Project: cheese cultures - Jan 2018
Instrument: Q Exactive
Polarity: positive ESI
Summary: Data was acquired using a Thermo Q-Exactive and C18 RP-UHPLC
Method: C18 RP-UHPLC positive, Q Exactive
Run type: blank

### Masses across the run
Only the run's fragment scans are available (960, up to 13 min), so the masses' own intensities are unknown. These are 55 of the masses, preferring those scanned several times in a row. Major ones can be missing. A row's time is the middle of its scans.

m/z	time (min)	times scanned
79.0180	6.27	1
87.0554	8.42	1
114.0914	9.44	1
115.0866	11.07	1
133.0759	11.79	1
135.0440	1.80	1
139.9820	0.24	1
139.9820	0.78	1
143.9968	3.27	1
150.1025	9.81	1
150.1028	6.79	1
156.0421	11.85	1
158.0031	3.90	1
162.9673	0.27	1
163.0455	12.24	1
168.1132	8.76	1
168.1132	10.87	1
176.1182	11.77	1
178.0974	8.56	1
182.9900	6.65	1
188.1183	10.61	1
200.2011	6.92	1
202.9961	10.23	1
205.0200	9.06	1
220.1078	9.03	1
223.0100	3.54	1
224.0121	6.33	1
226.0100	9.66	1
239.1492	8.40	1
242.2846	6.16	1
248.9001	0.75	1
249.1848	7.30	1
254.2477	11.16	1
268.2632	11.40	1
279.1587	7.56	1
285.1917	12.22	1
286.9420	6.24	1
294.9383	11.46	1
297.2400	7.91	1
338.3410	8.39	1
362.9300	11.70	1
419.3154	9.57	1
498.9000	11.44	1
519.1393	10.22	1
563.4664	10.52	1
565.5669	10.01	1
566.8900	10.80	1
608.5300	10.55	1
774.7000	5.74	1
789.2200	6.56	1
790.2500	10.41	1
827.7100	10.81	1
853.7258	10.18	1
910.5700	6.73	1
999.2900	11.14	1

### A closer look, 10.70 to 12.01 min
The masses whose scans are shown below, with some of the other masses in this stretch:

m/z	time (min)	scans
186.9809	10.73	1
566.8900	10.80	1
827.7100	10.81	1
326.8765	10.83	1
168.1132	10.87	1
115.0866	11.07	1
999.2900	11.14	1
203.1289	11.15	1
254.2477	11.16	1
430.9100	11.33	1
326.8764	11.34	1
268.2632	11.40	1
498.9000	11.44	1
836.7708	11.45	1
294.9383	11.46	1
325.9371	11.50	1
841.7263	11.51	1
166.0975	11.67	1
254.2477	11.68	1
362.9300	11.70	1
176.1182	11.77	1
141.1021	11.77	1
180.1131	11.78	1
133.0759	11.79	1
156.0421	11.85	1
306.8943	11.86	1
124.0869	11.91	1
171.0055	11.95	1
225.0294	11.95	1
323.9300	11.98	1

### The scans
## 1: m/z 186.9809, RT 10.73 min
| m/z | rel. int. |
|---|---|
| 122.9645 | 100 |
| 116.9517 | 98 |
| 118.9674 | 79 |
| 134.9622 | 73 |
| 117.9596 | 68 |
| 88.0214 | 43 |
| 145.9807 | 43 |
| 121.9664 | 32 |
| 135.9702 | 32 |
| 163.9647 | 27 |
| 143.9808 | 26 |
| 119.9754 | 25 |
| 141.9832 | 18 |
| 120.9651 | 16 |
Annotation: Reads as inorganic or metal-containing ion. Estimated probability 0.80.

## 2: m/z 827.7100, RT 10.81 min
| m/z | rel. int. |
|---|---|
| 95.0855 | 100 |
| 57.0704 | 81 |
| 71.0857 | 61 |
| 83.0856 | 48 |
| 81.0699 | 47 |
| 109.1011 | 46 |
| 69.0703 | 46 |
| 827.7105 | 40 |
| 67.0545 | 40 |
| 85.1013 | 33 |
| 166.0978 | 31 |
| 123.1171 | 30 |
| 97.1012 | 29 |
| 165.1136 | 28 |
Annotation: Likely formula C51H96O6 ([M+Na]+, ion C51H96NaO6+). Estimated probability 0.90.
Peak formulas, by exact mass: 57.0704 = C4H9+; 67.0545 = C5H7+; 69.0703 = C5H9+; 71.0857 = C5H11+; 81.0699 = C6H9+; 83.0856 = C6H11+; 85.1013 = C6H13+; 95.0855 = C7H11+; 97.1012 = C7H13+; 109.1011 = C8H13+; 123.1171 = C9H15+; 165.1136 = C7H17O4+; 827.7105 = C51H96NaO6+ precursor

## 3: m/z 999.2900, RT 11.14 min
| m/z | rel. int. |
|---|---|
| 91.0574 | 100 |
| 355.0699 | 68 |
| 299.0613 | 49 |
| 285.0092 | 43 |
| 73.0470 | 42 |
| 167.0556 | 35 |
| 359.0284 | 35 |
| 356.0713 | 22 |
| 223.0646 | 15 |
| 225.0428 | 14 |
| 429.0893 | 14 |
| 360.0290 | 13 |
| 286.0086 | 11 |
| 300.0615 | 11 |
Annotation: Reads as siloxane background ion. Estimated probability 0.95.

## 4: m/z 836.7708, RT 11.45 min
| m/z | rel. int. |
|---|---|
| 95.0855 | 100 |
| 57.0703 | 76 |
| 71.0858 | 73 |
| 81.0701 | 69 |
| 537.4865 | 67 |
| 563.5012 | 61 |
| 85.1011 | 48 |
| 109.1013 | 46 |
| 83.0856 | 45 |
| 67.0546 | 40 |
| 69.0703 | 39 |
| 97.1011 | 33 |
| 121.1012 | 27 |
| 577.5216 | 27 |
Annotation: [M+NH4]+ of TG 49:1, C52H98O6 (rule-based lipid annotation). Sum composition; the individual chains are not resolved.
Peak formulas, by exact mass: 57.0703 = C4H9+; 67.0546 = C5H7+; 69.0703 = C5H9+; 71.0858 = C5H11+; 81.0701 = C6H9+; 83.0856 = C6H11+; 85.1011 = C6H13+; 95.0855 = C7H11+; 97.1011 = C7H13+; 109.1013 = C8H13+; 121.1012 = C9H13+; 537.4865 = C34H65O4+; 563.5012 = C36H67O4+; 577.5216 = C37H69O4+

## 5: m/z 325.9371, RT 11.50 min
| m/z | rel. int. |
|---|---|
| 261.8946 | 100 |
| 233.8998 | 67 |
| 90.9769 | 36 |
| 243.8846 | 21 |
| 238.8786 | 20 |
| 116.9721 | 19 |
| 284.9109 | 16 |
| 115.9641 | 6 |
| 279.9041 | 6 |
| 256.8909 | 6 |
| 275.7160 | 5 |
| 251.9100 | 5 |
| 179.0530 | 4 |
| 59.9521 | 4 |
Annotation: Reads as inorganic or metal-containing ion. Estimated probability 0.80.

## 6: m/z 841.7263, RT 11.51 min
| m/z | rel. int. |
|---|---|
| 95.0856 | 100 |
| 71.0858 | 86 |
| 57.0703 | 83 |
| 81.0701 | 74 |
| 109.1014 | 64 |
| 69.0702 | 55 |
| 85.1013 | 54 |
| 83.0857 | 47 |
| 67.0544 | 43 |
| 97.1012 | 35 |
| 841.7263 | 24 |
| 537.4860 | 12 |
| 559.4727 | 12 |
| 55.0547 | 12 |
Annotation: Comes out with scan 4, and together they fit one molecule, C52H98O6, as [M+NH4]+ there and [M+Na]+ here. The ion is then C52H98NaO6+.
Peak formulas, by exact mass: 55.0547 = C4H7+; 57.0703 = C4H9+; 67.0544 = C5H7+; 69.0702 = C5H9+; 71.0858 = C5H11+; 81.0701 = C6H9+; 83.0857 = C6H11+; 85.1013 = C6H13+; 95.0856 = C7H11+; 97.1012 = C7H13+; 109.1014 = C8H13+; 841.7263 = C52H98NaO6+ precursor

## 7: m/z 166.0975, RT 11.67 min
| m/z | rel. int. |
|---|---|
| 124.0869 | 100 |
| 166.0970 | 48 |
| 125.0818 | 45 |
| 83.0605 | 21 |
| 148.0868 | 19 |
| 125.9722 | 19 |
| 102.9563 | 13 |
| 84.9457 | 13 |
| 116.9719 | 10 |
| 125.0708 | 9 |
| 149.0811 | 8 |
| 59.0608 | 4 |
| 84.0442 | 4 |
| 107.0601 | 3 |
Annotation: Likely formula C8H11N3O ([M+H]+, ion C8H12N3O+). Estimated probability 0.86.
Chance of each structure for C8H11N3O [M+H]+: N-(2,5-dimethylpyrimidin-4-yl)acetamide, CC(=O)Nc1nc(C)ncc1C (in silico) 0.09; CC(=O)Nc1cnc(C)nc1C (in silico) 0.04; CC(=O)Nc1nc(C)cnc1C (in silico) 0.04; none of these 0.83
Peak formulas, by exact mass: 83.0605 = C4H7N2+ (loss of C4H5NO); 124.0869 = C6H10N3+ (loss of C2H2O); 125.0708 = C6H9N2O+ (loss of C2H3N); 148.0868 = C8H10N3+ (loss of H2O); 166.0970 = C8H12N3O+ precursor

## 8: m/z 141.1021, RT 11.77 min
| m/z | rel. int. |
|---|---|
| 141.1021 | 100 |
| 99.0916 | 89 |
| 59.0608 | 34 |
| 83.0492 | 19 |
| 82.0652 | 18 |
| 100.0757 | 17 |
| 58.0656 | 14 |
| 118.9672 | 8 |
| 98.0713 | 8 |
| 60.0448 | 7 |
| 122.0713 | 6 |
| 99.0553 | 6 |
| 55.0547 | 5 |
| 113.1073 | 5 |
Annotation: Likely formula C7H12N2O ([M+H]+, ion C7H13N2O+). Estimated probability 0.83.
Peak formulas, by exact mass: 55.0547 = C4H7+ (loss of C3H6N2O); 58.0656 = C3H8N+ (loss of C4H5NO); 59.0608 = C2H7N2+ (loss of C5H6O); 60.0448 = C2H6NO+ (loss of C5H7N); 82.0652 = C5H8N+ (loss of C2H5NO); 83.0492 = C5H7O+ (loss of C2H6N2); 99.0553 = C4H7N2O+ (loss of C3H6); 99.0916 = C5H11N2+ (loss of C2H2O); 100.0757 = C5H10NO+ (loss of C2H3N); 113.1073 = C6H13N2+ (loss of CO); 141.1021 = C7H13N2O+ precursor

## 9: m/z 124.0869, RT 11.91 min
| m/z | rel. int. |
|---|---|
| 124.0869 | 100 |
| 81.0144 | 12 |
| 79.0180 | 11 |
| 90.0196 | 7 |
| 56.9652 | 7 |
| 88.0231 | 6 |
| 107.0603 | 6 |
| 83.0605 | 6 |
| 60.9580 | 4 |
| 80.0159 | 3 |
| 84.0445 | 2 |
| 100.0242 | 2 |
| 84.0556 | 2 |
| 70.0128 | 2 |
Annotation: Ion formula probably C6H10N3+.

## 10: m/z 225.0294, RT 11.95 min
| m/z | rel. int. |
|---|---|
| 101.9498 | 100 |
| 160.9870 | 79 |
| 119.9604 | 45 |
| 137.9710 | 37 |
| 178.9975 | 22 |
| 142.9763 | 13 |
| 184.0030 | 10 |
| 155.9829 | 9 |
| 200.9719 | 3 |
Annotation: Reads as inorganic or metal-containing ion. Estimated probability 0.80.

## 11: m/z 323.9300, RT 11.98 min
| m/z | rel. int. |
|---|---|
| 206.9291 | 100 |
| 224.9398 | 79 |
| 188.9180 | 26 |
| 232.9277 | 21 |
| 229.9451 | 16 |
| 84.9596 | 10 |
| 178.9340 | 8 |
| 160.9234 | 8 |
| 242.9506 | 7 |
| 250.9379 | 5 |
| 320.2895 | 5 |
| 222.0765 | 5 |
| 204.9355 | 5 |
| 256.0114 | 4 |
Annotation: Reads as inorganic or metal-containing ion. Estimated probability 0.80.

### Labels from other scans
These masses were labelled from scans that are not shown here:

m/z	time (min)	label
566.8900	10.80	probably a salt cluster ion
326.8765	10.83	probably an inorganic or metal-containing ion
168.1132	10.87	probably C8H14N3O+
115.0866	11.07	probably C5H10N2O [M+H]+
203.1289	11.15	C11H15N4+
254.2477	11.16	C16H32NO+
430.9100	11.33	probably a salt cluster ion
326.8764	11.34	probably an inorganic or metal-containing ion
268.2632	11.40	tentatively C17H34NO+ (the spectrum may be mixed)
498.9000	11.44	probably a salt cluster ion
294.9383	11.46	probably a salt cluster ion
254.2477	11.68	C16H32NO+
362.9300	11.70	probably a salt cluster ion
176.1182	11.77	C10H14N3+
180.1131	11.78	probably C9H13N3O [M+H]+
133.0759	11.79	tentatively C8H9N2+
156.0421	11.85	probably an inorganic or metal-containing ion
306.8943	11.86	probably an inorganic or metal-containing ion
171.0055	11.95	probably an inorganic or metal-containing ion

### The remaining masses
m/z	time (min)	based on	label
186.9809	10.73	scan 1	probably an inorganic or metal-containing ion
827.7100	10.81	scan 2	probably C51H96O6 [M+Na]+
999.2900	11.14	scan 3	probably a siloxane background ion
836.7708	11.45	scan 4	TG 49:1, C52H98O6 [M+NH4]+
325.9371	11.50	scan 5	probably an inorganic or metal-containing ion
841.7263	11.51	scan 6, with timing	probably [M+Na]+ of the molecule that gives 836.7708 (TG 49:1)
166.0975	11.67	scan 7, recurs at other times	probably C8H11N3O [M+H]+ (perhaps background, or a peak's tail)
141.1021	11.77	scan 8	probably C7H12N2O [M+H]+
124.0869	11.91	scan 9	tentatively C6H10N3+
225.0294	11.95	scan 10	probably an inorganic or metal-containing ion
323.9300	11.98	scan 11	probably an inorganic or metal-containing ion

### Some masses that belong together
- At 11.45 min, 2 masses probably come from one molecule, TG 49:1 (C52H98O6): 836.7708 [M+NH4]+ and 841.7263 [M+Na]+.